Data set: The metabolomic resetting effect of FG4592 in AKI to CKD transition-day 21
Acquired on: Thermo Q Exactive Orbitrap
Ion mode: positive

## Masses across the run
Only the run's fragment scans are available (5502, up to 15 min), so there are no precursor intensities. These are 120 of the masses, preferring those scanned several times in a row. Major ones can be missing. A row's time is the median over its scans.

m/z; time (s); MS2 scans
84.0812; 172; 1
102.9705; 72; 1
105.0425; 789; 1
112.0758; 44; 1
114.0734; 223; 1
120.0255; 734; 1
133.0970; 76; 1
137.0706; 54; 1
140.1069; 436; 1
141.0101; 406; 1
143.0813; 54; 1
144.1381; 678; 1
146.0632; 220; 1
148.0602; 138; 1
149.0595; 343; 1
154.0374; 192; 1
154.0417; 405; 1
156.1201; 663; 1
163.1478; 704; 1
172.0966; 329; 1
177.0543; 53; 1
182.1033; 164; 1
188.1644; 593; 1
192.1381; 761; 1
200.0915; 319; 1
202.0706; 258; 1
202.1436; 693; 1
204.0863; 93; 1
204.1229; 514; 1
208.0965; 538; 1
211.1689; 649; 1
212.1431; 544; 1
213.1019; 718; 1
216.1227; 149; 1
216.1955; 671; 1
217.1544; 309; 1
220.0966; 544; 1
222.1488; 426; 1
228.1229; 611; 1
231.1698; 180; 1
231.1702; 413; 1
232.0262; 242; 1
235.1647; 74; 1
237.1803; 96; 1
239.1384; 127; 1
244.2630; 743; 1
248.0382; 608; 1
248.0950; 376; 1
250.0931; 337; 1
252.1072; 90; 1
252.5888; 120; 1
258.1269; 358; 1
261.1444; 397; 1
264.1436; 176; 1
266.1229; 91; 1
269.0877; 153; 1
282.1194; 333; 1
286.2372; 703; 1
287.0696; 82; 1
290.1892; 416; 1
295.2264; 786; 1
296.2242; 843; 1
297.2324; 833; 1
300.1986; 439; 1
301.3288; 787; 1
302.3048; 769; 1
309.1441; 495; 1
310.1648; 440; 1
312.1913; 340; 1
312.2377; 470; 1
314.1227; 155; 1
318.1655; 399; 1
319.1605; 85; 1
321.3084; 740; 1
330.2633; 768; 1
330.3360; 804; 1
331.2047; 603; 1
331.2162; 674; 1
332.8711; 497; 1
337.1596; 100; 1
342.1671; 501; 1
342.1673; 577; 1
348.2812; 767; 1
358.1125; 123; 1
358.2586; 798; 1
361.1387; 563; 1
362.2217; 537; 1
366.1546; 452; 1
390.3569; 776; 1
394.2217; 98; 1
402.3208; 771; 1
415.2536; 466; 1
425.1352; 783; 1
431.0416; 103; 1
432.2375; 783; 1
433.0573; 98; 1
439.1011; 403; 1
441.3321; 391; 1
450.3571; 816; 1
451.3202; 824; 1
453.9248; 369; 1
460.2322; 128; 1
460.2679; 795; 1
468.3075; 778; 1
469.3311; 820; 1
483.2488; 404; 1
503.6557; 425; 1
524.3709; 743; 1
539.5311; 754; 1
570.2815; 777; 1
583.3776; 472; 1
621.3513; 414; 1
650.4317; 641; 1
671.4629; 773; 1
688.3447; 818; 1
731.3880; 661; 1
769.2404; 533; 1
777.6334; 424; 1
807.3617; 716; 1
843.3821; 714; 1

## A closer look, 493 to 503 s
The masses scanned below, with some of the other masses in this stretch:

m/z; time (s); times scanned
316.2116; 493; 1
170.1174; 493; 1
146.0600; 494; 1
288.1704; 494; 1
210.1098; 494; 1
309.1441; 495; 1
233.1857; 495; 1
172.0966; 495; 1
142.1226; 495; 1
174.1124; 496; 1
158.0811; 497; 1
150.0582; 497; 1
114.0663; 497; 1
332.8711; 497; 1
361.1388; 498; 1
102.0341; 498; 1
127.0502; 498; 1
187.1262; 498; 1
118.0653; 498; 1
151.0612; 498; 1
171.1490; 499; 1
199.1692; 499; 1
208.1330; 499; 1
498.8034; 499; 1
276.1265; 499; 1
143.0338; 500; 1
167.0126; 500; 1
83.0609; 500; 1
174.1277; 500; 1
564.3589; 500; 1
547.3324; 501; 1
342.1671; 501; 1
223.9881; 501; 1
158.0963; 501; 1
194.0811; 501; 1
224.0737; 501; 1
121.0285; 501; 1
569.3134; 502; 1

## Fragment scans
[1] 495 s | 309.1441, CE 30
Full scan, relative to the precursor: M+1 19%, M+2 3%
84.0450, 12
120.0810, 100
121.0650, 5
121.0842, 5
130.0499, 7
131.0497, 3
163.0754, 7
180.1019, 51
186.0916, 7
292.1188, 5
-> Likely formula C15H20N2O5 ([M+H]+, ion C15H21N2O5+).
Peaks:
- 84.0450 C4H6NO+
- 120.0810 C8H10N+
- 121.0650 C8H9O+
- 130.0499 C5H8NO3+
- 163.0754 C10H11O2+
- 180.1019 C10H14NO2+
- 186.0916 C12H12NO+
- 292.1188 C15H18NO5+ (loss of NH3)
Structure candidates for C15H20N2O5 [M+H]+, most likely first:
- COC(=O)C(Cc1ccccc1)NC(=O)CCC(N)C(=O)O (in silico), p=23%
- not listed, p=77%

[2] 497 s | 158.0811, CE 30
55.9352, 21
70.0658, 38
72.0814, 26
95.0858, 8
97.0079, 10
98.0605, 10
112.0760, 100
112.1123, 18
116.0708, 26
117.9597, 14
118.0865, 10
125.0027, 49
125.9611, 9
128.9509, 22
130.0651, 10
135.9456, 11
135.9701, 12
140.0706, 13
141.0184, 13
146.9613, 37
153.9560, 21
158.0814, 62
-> [M+H]+ of C7H11NO3, probably N-acetylproline, CC(=O)N1CCCC1C(=O)O. The spectrum may be mixed.

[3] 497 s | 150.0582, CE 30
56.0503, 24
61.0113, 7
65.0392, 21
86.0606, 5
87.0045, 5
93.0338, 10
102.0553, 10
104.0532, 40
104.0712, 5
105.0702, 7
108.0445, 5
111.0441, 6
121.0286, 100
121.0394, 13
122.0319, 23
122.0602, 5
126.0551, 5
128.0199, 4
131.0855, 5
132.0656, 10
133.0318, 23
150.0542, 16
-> Mass differences fit CH2O2 to 104.0532. Small ions: 104.0712 C4H10NO2+, 102.0553 C4H8NO2+, 86.0606 C4H8NO+. The spectrum may be mixed.

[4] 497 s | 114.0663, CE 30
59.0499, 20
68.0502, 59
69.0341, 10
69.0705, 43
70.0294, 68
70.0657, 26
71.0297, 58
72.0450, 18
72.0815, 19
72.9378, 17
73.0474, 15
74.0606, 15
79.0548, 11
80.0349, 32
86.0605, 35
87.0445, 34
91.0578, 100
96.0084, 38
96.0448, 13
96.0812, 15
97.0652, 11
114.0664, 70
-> Ion formula probably C4H8N3O+. This spectrum alone may not be enough to confirm it. The spectrum may be mixed.

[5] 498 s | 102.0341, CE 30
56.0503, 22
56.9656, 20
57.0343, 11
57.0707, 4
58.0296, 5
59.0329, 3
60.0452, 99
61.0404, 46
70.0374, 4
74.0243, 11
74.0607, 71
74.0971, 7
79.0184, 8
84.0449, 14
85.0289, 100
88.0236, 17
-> No confident match or formula. The spectrum may be mixed.

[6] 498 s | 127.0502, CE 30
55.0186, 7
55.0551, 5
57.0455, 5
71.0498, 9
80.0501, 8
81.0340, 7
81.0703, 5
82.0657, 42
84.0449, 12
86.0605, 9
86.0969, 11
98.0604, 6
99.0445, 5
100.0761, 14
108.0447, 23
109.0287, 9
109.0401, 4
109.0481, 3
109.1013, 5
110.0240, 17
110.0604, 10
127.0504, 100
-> Likely formula C5H6N2O2 ([M+H]+, ion C5H7N2O2+). The spectrum may be mixed.

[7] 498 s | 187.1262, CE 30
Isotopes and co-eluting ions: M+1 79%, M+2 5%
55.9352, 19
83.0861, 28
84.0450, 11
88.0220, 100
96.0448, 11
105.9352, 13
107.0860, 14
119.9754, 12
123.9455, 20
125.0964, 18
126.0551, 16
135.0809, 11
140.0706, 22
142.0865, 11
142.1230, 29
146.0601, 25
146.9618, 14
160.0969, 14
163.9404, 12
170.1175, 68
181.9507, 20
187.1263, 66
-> Small ions: 83.0861 C6H11+.

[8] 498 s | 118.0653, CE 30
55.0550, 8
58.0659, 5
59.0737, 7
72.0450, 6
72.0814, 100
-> The ion is C8H8N+. The spectrum may be mixed.

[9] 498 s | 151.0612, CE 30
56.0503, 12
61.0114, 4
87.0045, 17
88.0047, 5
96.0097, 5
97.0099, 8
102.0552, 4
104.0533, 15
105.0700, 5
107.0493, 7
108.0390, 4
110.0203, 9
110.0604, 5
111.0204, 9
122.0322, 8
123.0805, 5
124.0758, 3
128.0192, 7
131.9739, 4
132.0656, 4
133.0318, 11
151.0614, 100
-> Ion formula probably C5H12NO2S+. The selected precursor is its M+1 isotope peak. The spectrum may be mixed.

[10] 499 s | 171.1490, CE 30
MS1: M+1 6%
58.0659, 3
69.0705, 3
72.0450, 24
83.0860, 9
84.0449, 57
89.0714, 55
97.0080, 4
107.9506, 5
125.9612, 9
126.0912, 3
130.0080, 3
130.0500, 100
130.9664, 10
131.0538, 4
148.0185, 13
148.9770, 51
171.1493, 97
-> Ion formula probably C9H19N2O+.

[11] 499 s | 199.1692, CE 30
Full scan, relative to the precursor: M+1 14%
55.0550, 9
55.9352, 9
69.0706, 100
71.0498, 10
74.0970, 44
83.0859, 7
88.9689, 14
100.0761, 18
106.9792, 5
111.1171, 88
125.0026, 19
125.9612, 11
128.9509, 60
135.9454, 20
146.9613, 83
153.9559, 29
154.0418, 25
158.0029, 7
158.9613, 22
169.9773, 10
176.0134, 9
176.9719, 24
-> The ion is C12H23O2+. Some main peaks are unassigned, so the spectrum may be mixed.

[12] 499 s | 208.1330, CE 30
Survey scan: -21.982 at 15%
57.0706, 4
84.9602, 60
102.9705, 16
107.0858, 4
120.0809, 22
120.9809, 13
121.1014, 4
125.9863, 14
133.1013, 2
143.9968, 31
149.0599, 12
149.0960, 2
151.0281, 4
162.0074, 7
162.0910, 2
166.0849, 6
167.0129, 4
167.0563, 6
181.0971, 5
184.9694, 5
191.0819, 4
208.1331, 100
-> Ion formula probably C12H18NO2+. Another ion of the same compound would help confirm this. Some main peaks are unassigned, so the spectrum may be mixed.

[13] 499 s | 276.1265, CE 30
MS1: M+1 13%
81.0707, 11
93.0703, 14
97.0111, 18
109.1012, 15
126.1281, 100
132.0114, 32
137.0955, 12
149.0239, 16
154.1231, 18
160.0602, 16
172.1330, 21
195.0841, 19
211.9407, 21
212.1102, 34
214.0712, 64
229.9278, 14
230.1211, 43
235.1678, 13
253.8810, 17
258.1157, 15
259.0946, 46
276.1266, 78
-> Likely formula C12H21NO4S ([M+H]+, ion C12H22NO4S+).
Peaks:
- 81.0707 C6H9+
- 93.0703 C7H9+
- 97.0111 C5H5S+
- 109.1012 C8H13+
- 126.1281 C8H16N+
- 132.0114 C4H6NO2S+
- 137.0955 C9H13O+
- 149.0239 C8H5O3+
- 154.1231 C9H16NO+
- 160.0602 C6H10NO4+
- 172.1330 C9H18NO2+
- 195.0841 C11H15OS+
- 212.1102 C11H18NOS+ (loss of CH2O2 + H2O)
- 230.1211 C11H20NO2S+ (loss of CH2O2)
- 258.1157 C12H20NO3S+ (loss of H2O)
- 276.1266 precursor
Structure candidates for C12H21NO4S [M+H]+, most likely first:
- 2-(7-carboxyheptyl)-1,3-thiazolidine-4-carboxylic acid, O=C(O)CCCCCCCC1NC(C(=O)O)CS1, p=35%
- not listed, p=65%

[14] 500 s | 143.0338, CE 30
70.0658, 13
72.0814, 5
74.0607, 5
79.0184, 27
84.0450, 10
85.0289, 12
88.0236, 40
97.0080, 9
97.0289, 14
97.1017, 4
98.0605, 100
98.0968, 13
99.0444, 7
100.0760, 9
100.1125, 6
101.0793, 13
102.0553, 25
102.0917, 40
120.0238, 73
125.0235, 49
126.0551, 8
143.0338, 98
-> Mass differences fit H2O to 125.0235. Small ions: 125.0235 C6H5O3+, 99.0444 C5H7O2+, 97.0289 C5H5O2+, 85.0289 C4H5O2+, 79.0184 C5H3O+. The spectrum may be mixed.

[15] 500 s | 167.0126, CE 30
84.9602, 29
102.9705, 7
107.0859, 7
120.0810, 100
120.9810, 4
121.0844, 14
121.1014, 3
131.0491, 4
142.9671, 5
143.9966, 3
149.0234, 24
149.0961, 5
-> No confident match or formula. The spectrum may be mixed.

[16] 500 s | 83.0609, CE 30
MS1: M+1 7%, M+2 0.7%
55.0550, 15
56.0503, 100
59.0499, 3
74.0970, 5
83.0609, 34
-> Mass differences fit HCN to 56.0503.

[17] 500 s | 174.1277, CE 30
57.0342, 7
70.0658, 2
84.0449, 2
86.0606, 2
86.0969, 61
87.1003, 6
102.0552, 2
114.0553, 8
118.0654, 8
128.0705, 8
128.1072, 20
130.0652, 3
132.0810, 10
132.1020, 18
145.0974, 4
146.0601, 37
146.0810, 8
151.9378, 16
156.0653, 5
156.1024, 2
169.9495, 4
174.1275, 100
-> Ion formula probably C12H16N+. The spectrum may be mixed.

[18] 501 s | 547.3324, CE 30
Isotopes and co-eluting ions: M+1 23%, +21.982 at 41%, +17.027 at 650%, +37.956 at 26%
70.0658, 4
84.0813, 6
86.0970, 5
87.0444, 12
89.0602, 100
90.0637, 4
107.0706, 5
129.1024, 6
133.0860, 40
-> [M+H]+ of C24H50O13, probably dodecaethylene glycol, OCCOCCOCCOCCOCCOCCOCCOCCOCCOCCOCCOCCO.
Peaks:
- 87.0444 C4H7O2+
- 89.0602 C4H9O2+
- 107.0706 C4H11O3+
- 133.0860 C6H13O3+
Structure candidates for C24H50O13 [M+H]+, most likely first:
- dodecaethylene glycol, OCCOCCOCCOCCOCCOCCOCCOCCOCCOCCOCCOCCO, p=82%
- not listed, p=18%

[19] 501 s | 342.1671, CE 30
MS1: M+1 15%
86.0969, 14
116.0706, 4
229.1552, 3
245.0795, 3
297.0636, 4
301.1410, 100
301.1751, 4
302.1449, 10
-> Ion formula probably C18H25NNaO4+. Another ion of the same compound would help confirm this.
Peaks:
- 86.0969 C5H12N+
- 116.0706 C5H10NO2+
- 301.1410 C16H22NaO4+ (loss of C2H3N)

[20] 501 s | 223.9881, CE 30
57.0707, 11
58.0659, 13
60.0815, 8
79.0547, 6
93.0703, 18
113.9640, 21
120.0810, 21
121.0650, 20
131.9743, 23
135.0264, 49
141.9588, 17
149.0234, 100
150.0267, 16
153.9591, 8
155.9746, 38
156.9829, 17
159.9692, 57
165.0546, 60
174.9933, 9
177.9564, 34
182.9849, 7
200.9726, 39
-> Likely inorganic or metal-containing ion. This scan alone may not settle the call. The spectrum may be mixed.

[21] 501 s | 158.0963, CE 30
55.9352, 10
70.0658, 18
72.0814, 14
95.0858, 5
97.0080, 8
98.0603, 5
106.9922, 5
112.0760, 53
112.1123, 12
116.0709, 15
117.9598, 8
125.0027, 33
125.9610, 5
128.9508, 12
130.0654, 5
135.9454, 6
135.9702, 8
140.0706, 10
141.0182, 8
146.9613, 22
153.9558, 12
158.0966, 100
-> Small ions: 130.0654 C9H8N+, 95.0858 C7H11+, 70.0658 C4H8N+. Often a marker: 70.0658 (proline immonium); isomers are possible. The spectrum may be mixed.

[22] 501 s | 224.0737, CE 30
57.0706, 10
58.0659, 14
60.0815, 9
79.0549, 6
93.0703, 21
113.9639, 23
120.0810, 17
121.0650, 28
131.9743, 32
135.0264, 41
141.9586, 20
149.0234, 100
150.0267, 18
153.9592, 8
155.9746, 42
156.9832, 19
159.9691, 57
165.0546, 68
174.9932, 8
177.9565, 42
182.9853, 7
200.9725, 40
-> Ion formula probably C11H14NO2S+. This scan alone may not settle the call. Some main peaks are unassigned, so the spectrum may be mixed. The spectrum may be mixed.

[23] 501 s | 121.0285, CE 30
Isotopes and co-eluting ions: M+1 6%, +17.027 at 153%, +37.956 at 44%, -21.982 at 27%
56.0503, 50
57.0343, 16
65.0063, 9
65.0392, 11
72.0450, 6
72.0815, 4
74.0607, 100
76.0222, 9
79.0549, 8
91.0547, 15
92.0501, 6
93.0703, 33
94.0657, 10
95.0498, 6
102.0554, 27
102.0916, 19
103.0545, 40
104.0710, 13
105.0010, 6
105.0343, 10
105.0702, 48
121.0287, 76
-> Ion formula probably C7H5O2+. This spectrum alone may not be enough to confirm it.

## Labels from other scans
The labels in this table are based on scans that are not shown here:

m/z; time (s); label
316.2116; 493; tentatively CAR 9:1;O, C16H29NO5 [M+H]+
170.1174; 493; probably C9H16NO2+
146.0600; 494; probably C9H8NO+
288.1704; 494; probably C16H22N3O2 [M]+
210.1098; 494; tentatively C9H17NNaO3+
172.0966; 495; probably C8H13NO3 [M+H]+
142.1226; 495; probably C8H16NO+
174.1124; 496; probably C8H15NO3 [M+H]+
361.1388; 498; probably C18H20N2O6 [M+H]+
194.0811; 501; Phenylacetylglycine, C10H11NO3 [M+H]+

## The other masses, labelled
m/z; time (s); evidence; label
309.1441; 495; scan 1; probably C15H20N2O5 [M+H]+
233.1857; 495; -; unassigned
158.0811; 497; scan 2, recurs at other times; likely N-acetylproline, C7H11NO3 [M+H]+ (the spectrum may be mixed) (perhaps background, or a peak's tail)
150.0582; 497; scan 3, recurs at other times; unassigned (perhaps background, or a peak's tail)
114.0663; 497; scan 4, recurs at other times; tentatively C4H8N3O+ (the spectrum may be mixed) (perhaps background, or a peak's tail)
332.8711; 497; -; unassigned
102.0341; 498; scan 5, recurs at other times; unassigned (perhaps background, or a peak's tail)
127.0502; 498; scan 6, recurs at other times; probably C5H6N2O2 [M+H]+ (the spectrum may be mixed) (perhaps background, or a peak's tail)
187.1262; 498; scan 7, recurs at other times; unassigned (perhaps background, or a peak's tail)
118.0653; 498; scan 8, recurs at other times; probably C8H8N+ (the spectrum may be mixed) (perhaps background, or a peak's tail)
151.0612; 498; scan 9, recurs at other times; perhaps an isotope peak of C5H12NO2S+ (perhaps background, or a peak's tail)
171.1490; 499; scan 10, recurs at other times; tentatively C9H19N2O+ (perhaps background, or a peak's tail)
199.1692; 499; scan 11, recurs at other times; probably C12H23O2+ (the spectrum may be mixed) (perhaps background, or a peak's tail)
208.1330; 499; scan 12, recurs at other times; tentatively C12H18NO2+ (the spectrum may be mixed) (perhaps background, or a peak's tail)
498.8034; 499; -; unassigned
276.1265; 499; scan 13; probably C12H21NO4S [M+H]+
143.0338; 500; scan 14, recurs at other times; unassigned (perhaps background, or a peak's tail)
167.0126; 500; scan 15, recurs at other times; unassigned (perhaps background, or a peak's tail)
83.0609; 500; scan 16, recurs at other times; unassigned (perhaps background, or a peak's tail)
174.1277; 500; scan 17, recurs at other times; tentatively C12H16N+ (the spectrum may be mixed) (perhaps background, or a peak's tail)
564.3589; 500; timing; probably [M+NH4]+ of the molecule that gives 547.3324 (likely dodecaethylene glycol), usually a lab contaminant
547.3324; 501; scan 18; likely dodecaethylene glycol, C24H50O13 [M+H]+, usually a lab contaminant
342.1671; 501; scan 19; tentatively C18H25NNaO4+
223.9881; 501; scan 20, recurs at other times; probably an inorganic or metal-containing ion (perhaps background, or a peak's tail)
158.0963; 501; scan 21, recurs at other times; unassigned (perhaps background, or a peak's tail)
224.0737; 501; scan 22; tentatively C11H14NO2S+ (the spectrum may be mixed)
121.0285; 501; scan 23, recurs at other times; tentatively C7H5O2+ (perhaps background, or a peak's tail)
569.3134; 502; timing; probably [M+Na]+ of the molecule that gives 547.3324 (likely dodecaethylene glycol), usually a lab contaminant

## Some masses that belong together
- At 501 s, 3 masses probably come from one molecule, likely dodecaethylene glycol (C24H50O13), usually a lab contaminant: 547.3324 [M+H]+, 569.3134 [M+Na]+ and 564.3589 [M+NH4]+.